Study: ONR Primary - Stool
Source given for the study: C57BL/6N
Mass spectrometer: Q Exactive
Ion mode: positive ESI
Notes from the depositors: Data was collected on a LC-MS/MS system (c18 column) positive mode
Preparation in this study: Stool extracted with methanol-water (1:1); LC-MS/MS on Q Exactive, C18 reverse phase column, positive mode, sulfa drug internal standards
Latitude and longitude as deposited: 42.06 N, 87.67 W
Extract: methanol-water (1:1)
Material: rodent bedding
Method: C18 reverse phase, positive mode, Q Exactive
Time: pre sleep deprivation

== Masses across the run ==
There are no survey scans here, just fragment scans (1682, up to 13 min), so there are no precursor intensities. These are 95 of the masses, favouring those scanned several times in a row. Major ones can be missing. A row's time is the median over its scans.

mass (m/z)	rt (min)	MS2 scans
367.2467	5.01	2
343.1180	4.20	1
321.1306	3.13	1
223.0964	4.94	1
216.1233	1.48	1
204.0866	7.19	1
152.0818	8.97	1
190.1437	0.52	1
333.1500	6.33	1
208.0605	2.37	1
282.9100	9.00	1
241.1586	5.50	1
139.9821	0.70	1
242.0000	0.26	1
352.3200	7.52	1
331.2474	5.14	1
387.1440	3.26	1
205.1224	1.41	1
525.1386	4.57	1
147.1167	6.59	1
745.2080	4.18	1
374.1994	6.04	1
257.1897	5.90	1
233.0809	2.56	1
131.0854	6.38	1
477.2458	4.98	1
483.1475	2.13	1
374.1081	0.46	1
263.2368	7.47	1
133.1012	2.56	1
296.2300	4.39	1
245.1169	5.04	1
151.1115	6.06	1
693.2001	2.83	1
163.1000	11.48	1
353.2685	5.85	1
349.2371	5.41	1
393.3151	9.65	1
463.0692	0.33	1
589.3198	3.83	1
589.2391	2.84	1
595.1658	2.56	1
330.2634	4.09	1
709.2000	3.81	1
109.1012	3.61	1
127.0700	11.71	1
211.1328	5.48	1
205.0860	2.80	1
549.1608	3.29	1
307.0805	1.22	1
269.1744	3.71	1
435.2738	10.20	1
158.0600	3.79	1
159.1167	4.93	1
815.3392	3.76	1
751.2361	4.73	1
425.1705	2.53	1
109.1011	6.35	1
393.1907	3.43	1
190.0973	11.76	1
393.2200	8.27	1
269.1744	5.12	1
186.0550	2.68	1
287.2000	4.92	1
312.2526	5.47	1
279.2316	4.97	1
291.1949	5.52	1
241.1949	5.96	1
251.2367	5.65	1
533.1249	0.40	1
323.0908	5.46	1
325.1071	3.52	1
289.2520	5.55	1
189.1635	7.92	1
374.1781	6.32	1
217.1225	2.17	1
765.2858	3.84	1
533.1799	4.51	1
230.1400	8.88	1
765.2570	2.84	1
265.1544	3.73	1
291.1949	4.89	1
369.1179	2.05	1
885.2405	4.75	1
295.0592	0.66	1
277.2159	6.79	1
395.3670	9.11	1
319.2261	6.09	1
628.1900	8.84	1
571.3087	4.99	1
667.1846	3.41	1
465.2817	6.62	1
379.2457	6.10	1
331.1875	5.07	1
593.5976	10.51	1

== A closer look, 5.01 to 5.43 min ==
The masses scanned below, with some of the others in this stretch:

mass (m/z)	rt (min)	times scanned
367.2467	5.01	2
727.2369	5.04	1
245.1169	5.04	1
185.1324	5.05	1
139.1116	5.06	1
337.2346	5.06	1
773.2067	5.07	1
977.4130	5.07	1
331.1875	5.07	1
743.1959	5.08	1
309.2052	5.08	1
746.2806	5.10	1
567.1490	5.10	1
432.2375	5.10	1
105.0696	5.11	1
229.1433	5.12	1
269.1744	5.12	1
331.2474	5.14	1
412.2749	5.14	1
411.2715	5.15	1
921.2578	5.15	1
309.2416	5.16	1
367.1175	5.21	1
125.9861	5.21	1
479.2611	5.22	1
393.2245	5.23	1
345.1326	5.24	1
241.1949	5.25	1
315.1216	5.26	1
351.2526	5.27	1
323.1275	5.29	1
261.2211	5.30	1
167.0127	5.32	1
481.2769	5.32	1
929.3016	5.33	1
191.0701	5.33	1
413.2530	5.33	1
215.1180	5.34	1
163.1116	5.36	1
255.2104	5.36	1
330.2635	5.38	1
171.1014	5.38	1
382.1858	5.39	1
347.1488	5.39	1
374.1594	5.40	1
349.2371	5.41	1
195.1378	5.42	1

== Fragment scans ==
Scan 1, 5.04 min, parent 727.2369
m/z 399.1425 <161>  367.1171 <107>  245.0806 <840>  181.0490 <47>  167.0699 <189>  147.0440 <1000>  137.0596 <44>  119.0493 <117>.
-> Ion C40H39O13+, likely [M+H]+ of C40H38O13; structure open.
Structure candidates for C40H38O13 [M+H]+, most likely first: COc1cc(C2OC(c3cc(OC)c(O)c(OC)c3)C(COC(=O)C=Cc3ccc(O)cc3)C2COC(=O)C=Cc2ccc(O)cc2)cc(C=O)c1O: 0.10 | not listed: 0.90
Peak formulas, by exact mass: 119.0493 = C8H7O+ | 137.0596 = C8H9O2+ | 147.0440 = C9H7O2+ | 167.0699 = C9H11O3+ | 181.0490 = C9H9O4+ | 245.0806 = C14H13O4+ | 367.1171 = C21H19O6+ | 399.1425 = C22H23O7+

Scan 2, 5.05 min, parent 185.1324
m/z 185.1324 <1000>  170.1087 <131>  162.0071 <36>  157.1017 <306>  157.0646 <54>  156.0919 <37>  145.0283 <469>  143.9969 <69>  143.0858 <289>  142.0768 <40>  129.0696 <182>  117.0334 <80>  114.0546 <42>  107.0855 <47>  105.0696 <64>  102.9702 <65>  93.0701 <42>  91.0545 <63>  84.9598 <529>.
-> The ion is C14H17+. This scan alone may not settle the call.

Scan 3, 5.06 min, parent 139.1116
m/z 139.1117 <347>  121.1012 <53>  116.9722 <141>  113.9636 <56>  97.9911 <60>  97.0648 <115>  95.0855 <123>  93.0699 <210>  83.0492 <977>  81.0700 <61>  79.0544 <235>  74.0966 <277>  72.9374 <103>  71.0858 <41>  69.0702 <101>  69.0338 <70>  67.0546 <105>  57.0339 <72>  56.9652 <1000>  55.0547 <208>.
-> Ion C9H15O+, likely [M+H]+ of C9H14O; structure open.
Structure candidates for C9H14O [M+H]+, most likely first: 2,4-Nonadienal, CCCCC=CC=CC=O: 0.46 | 7-methylocta-2,4-dienal, CC(C)CC=CC=CC=O: 0.03 | not listed: 0.51
Peak formulas, by exact mass: 55.0547 = C4H7+ (C5H8O lost) | 57.0339 = C3H5O+ (C6H10 lost) | 67.0546 = C5H7+ (C4H8O lost) | 69.0338 = C4H5O+ (C5H10 lost) | 69.0702 = C5H9+ (C4H6O lost) | 71.0858 = C5H11+ (C4H4O lost) | 79.0544 = C6H7+ (C3H8O lost) | 81.0700 = C6H9+ (C3H6O lost) | 83.0492 = C5H7O+ (C4H8 lost) | 93.0699 = C7H9+ (C2H6O lost) | 95.0855 = C7H11+ (C2H4O lost) | 97.0648 = C6H9O+ (C3H6 lost) | 121.1012 = C9H13+ (H2O lost) | 139.1117 = precursor

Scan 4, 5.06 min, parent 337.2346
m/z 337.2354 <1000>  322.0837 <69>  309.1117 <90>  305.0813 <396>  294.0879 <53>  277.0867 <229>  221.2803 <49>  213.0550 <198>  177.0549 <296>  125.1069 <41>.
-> Best ion formula, uncertain: C18H34NaO4+. This scan alone may not settle the call.

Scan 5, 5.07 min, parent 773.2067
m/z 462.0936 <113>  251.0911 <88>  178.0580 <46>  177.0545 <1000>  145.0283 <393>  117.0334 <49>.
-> Best ion formula, uncertain: C40H37O16+.
Peak formulas, by exact mass: 117.0334 = C8H5O+ | 145.0283 = C9H5O2+ | 177.0545 = C10H9O3+ | 251.0911 = C13H15O5+ | 462.0936 = C25H18O9+•

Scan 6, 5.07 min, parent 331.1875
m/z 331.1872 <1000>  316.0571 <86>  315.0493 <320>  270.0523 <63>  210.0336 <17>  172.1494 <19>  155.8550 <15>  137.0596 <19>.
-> The ion is C18H28NaO4+. Another ion of the same compound would help confirm this.

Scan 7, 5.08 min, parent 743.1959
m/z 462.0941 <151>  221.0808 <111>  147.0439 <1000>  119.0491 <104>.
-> Best ion formula, uncertain: C39H35O15+.
Peak formulas, by exact mass: 119.0491 = C8H7O+ | 147.0439 = C9H7O2+ | 221.0808 = C12H13O4+ | 462.0941 = C25H18O9+•

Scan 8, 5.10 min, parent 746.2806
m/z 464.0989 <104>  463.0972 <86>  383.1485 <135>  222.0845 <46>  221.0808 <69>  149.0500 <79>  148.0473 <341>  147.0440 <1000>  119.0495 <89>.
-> Ion C40H44NO13+, likely [M+NH4]+ of C40H40O13; structure open. This scan alone may not settle the call.
Structure candidates for C40H40O13 [M+NH4]+, most likely first: COc1cc(C2OC(c3cc(OC)c(O)c(OC)c3)C(COC(=O)C=Cc3ccc(O)cc3)C2COC(=O)C=Cc2ccc(O)cc2)cc(OC)c1O: 0.29 | COc1cc(C2OC(c3cc(OC)c(O)c(OC)c3)C(COC(=O)C=Cc3ccc(O)cc3)C2COC(=O)C=Cc2ccc(O)cc2)cc(CO)c1O: 0.06 | not listed: 0.65
Peak formulas, by exact mass: 119.0495 = C8H7O+ | 147.0440 = C9H7O2+ | 221.0808 = C12H13O4+ | 383.1485 = C22H23O6+ | 464.0989 = C24H18NO9+

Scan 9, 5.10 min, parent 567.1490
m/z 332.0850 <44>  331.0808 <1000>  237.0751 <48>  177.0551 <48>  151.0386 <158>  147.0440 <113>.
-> Ranked ion formulas (unconfirmed): C29H27O12+, score 0.78. Top candidate: [M+H]+ of C29H26O12. Assuming C29H27O12+: fragment formulas: 331.0808 C17H15O7+, 237.0751 C12H13O5+, 177.0551 C10H9O3+, 151.0386 C8H7O3+, 147.0440 C9H7O2+. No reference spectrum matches.

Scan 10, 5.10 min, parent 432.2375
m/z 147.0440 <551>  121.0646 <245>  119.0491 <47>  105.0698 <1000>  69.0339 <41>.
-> Ion C24H34NO6+, likely [M+NH4]+ of C24H30O6; structure open.
Peak formulas, by exact mass: 69.0339 = C4H5O+ | 105.0698 = C8H9+ | 119.0491 = C8H7O+ | 121.0646 = C8H9O+ | 147.0440 = C9H7O2+

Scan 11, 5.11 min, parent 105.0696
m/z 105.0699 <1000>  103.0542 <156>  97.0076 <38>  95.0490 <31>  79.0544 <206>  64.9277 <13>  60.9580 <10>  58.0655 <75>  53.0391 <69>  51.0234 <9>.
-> The ion is C8H9+. Possibly formed in the source.

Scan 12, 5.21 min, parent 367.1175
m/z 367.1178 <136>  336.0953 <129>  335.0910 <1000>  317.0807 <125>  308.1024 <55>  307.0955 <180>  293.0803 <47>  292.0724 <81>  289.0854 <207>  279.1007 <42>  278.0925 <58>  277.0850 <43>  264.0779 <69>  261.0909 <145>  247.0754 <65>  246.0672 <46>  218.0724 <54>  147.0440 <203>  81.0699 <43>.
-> The ion is C21H19O6+.
Peak formulas, by exact mass: 81.0699 = C6H9+ | 147.0440 = C9H7O2+ | 247.0754 = C17H11O2+ | 261.0909 = C18H13O2+ | 277.0850 = C18H13O3+ (C3H6O3 lost) | 279.1007 = C18H15O3+ (C3H4O3 lost) | 289.0854 = C19H13O3+ (C2H6O3 lost) | 293.0803 = C18H13O4+ (C3H6O2 lost) | 307.0955 = C19H15O4+ (C2H4O2 lost) | 317.0807 = C20H13O4+ | 335.0910 = C20H15O5+ (CH4O lost) | 367.1178 = precursor

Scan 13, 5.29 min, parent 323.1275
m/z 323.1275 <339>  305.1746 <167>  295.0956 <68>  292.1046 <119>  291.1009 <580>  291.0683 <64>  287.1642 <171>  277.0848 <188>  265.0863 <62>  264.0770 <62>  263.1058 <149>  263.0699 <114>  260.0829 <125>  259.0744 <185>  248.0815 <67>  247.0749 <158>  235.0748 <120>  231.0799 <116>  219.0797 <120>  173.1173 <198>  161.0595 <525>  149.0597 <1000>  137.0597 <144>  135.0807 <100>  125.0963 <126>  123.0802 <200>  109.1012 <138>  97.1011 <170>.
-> The ion is C20H19O4+.
Peak formulas, by exact mass: 109.1012 = C8H13+ | 123.0802 = C8H11O+ | 125.0963 = C8H13O+ | 135.0807 = C9H11O+ | 137.0597 = C8H9O2+ | 149.0597 = C9H9O2+ | 161.0595 = C10H9O2+ | 219.0797 = C16H11O+ | 231.0799 = C17H11O+ (C3H8O3 lost) | 235.0748 = C16H11O2+ (C4H8O2 lost) | 247.0749 = C17H11O2+ (C3H8O2 lost) | 259.0744 = C18H11O2+ | 260.0829 = C18H12O2+• | 263.0699 = C17H11O3+ (C3H8O lost) | 263.1058 = C18H15O2+ (C2H4O2 lost) | 265.0863 = C17H13O3+ (C3H6O lost) | 277.0848 = C18H13O3+ (C2H6O lost) | 291.1009 = C19H15O3+ (CH4O lost) | 295.0956 = C18H15O4+ (C2H4 lost) | 323.1275 = precursor

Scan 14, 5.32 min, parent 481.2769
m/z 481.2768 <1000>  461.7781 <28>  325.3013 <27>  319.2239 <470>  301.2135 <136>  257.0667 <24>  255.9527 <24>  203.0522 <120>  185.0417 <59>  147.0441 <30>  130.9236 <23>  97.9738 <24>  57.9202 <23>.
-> Ion C24H42NaO8+, likely [M+Na]+ of C24H42O8; structure open.
Peak formulas, by exact mass: 147.0441 = C9H7O2+ | 185.0417 = C6H10NaO5+ | 203.0522 = C6H12NaO6+ | 301.2135 = C18H30NaO2+ | 319.2239 = C18H32NaO3+ | 481.2768 = precursor

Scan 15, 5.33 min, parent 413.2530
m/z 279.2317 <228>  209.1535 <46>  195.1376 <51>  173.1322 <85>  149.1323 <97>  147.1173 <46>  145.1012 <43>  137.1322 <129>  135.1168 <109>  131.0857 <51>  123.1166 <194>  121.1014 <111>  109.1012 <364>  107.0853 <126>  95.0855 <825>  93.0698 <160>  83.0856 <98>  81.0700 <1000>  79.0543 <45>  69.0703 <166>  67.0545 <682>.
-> Ion C22H37O7+, likely [M+H]+ of C22H36O7; structure open.
Peak formulas, by exact mass: 67.0545 = C5H7+ | 69.0703 = C5H9+ | 79.0543 = C6H7+ | 81.0700 = C6H9+ | 83.0856 = C6H11+ | 93.0698 = C7H9+ | 95.0855 = C7H11+ | 107.0853 = C8H11+ | 109.1012 = C8H13+ | 121.1014 = C9H13+ | 123.1166 = C9H15+ | 131.0857 = C10H11+ | 135.1168 = C10H15+ | 137.1322 = C10H17+ | 145.1012 = C11H13+ | 147.1173 = C11H15+ | 149.1323 = C11H17+ | 173.1322 = C13H17+ | 195.1376 = C12H19O2+ | 209.1535 = C13H21O2+ | 279.2317 = C18H31O2+

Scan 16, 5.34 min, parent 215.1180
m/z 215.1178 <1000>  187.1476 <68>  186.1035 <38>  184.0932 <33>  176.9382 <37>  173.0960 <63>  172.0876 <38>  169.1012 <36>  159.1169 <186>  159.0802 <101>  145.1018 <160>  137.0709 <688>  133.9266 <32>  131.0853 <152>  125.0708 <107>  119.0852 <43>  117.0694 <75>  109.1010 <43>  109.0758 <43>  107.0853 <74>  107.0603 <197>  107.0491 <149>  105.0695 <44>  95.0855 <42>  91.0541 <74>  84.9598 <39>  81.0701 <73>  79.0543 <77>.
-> Best ion formula, uncertain: C13H15N2O+.
Structure candidates for C13H14N2O [M+H]+, most likely first: Butrepyrazinone, Cc1nc(Cc2ccccc2)c(=O)[nH]c1C: 0.07 | 2-(2-ethyl-3H-1-benzofuran-2-yl)-1H-imidazole, CCC1(c2ncc[nH]2)Cc2ccccc2O1: 0.04 | not listed: 0.89
Peak formulas, by exact mass: 79.0543 = C6H7+ | 81.0701 = C6H9+ | 91.0541 = C7H7+ | 95.0855 = C7H11+ | 105.0695 = C8H9+ | 107.0491 = C7H7O+ | 107.0603 = C6H7N2+ | 107.0853 = C8H11+ | 109.0758 = C6H9N2+ | 117.0694 = C9H9+ (C4H6N2O lost) | 119.0852 = C9H11+ (C4H4N2O lost) | 125.0708 = C6H9N2O+ (C7H6 lost) | 131.0853 = C10H11+ (C3H4N2O lost) | 137.0709 = C7H9N2O+ (C6H6 lost) | 145.1018 = C11H13+ (C2H2N2O lost) | 159.0802 = C11H11O+ (C2H4N2 lost) | 159.1169 = C12H15+ (CN2O lost) | 173.0960 = C12H13O+ (CH2N2 lost) | 215.1178 = precursor

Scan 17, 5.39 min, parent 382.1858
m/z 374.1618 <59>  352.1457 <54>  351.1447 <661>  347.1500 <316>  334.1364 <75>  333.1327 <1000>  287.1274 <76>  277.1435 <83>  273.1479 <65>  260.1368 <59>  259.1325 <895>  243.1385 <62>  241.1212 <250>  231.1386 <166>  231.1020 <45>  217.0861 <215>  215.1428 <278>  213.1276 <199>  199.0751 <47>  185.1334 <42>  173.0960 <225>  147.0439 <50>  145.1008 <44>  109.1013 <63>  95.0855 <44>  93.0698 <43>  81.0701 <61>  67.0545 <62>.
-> Ion C19H28NO7+, likely [M+NH4]+ of C19H24O7; structure open.
Structure candidates for C19H24O7 [M+NH4]+, most likely first: COC(=O)C1=C(C2CC3(C(=O)O)OC(=O)C2(C)C3(C)C)CC2CCC1O2: 0.06 | COC(=O)C1C2C(C)C(=O)OC2(CCC(=O)O)C2CCC3CC12CC3=O: 0.05 | not listed: 0.89
Peak formulas, by exact mass: 67.0545 = C5H7+ | 81.0701 = C6H9+ | 93.0698 = C7H9+ | 95.0855 = C7H11+ | 109.1013 = C8H13+ | 145.1008 = C11H13+ | 147.0439 = C9H7O2+ | 173.0960 = C12H13O+ | 185.1334 = C14H17+ | 199.0751 = C13H11O2+ | 213.1276 = C15H17O+ | 215.1428 = C15H19O+ | 217.0861 = C13H13O3+ | 231.1020 = C14H15O3+ | 231.1386 = C15H19O2+ | 241.1212 = C16H17O2+ | 243.1385 = C16H19O2+ | 259.1325 = C16H19O3+ | 273.1479 = C17H21O3+ | 277.1435 = C16H21O4+ | 287.1274 = C17H19O4+ | 333.1327 = C18H21O6+ | 347.1500 = C19H23O6+ (H2O + NH3 lost) | 351.1447 = C18H23O7+ (CH5N lost)

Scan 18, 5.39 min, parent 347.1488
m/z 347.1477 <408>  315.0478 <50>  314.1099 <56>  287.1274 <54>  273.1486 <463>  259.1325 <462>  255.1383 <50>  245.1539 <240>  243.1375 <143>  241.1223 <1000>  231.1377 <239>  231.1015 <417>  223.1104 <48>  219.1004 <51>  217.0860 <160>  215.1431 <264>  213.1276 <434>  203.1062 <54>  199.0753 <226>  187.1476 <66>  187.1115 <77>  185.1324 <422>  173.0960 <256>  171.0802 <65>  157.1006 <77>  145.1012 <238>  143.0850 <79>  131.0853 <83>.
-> Elutes with scan 17, and together they fit one molecule, C19H24O7, as [M+NH4]+ there and [M+H-H2O]+ here. The ion is then C19H23O6+.
Peak formulas, by exact mass: 131.0853 = C10H11+ | 143.0850 = C11H11+ | 145.1012 = C11H13+ | 157.1006 = C12H13+ | 171.0802 = C12H11O+ | 173.0960 = C12H13O+ | 185.1324 = C14H17+ | 187.1115 = C13H15O+ | 187.1476 = C14H19+ | 199.0753 = C13H11O2+ | 203.1062 = C13H15O2+ | 213.1276 = C15H17O+ | 215.1431 = C15H19O+ | 217.0860 = C13H13O3+ | 231.1015 = C14H15O3+ | 231.1377 = C15H19O2+ | 241.1223 = C16H17O2+ | 243.1375 = C16H19O2+ | 245.1539 = C16H21O2+ | 255.1383 = C17H19O2+ (C2H4O4 lost) | 259.1325 = C16H19O3+ (C3H4O3 lost) | 273.1486 = C17H21O3+ (C2H2O3 lost) | 287.1274 = C17H19O4+ (C2H4O2 lost) | 347.1477 = precursor

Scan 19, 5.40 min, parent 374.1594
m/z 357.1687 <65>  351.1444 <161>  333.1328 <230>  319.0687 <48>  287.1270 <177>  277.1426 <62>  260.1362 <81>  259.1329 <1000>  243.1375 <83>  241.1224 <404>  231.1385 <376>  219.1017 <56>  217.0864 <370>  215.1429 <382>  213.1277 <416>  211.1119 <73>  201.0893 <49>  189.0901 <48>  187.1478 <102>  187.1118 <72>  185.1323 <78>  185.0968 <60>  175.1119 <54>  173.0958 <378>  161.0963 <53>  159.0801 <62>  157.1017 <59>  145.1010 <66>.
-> Best ion formula, uncertain: C20H24NO6+.
Peak formulas, by exact mass: 145.1010 = C11H13+ | 157.1017 = C12H13+ | 159.0801 = C11H11O+ | 161.0963 = C11H13O+ | 173.0958 = C12H13O+ | 175.1119 = C12H15O+ | 185.0968 = C13H13O+ | 185.1323 = C14H17+ | 187.1118 = C13H15O+ | 187.1478 = C14H19+ | 189.0901 = C12H13O2+ | 211.1119 = C15H15O+ | 213.1277 = C15H17O+ | 215.1429 = C15H19O+ | 217.0864 = C13H13O3+ | 219.1017 = C13H15O3+ | 231.1385 = C15H19O2+ | 241.1224 = C16H17O2+ | 243.1375 = C16H19O2+ | 259.1329 = C16H19O3+ | 277.1426 = C16H21O4+ (C4H3NO2 lost) | 287.1270 = C17H19O4+ (C3H5NO2 lost) | 333.1328 = C18H21O6+ (C2H3N lost)

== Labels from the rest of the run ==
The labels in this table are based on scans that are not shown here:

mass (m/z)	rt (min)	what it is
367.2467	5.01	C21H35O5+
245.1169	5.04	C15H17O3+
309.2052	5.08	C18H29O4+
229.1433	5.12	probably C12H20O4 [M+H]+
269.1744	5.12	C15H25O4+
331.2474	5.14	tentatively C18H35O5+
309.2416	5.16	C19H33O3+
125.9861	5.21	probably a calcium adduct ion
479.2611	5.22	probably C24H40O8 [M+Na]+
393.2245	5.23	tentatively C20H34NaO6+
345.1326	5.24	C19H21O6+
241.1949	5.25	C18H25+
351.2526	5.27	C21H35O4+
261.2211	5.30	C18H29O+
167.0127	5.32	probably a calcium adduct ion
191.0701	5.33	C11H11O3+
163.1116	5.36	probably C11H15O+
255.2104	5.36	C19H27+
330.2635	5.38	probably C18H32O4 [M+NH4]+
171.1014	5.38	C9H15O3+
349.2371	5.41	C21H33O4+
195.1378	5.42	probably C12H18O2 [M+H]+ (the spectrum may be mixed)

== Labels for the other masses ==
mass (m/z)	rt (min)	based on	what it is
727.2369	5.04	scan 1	probably C40H38O13 [M+H]+
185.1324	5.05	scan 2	probably C14H17+
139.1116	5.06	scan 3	probably C9H14O [M+H]+
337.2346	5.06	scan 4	tentatively C18H34NaO4+
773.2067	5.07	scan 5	tentatively C40H37O16+
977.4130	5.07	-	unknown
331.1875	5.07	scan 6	probably C18H28NaO4+
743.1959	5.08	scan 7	tentatively C39H35O15+
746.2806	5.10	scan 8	probably C40H40O13 [M+NH4]+
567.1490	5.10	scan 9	unknown
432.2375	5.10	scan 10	probably C24H30O6 [M+NH4]+
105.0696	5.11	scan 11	probably C8H9+
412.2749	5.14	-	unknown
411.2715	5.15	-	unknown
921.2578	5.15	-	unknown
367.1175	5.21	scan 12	C21H19O6+
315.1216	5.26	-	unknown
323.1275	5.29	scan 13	C20H19O4+
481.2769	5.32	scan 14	probably C24H42O8 [M+Na]+
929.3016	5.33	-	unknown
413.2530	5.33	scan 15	probably C22H36O7 [M+H]+
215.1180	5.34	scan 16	tentatively C13H15N2O+
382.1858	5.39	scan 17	probably C19H24O7 [M+NH4]+
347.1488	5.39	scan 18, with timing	probably [M+H-H2O]+ of the molecule that gives 382.1858 (C19H24O7)
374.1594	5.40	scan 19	tentatively C20H24NO6+

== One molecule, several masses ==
- At 5.39 min, 2 masses probably come from one molecule, C19H24O7: 382.1858 [M+NH4]+ and 347.1488 [M+H-H2O]+.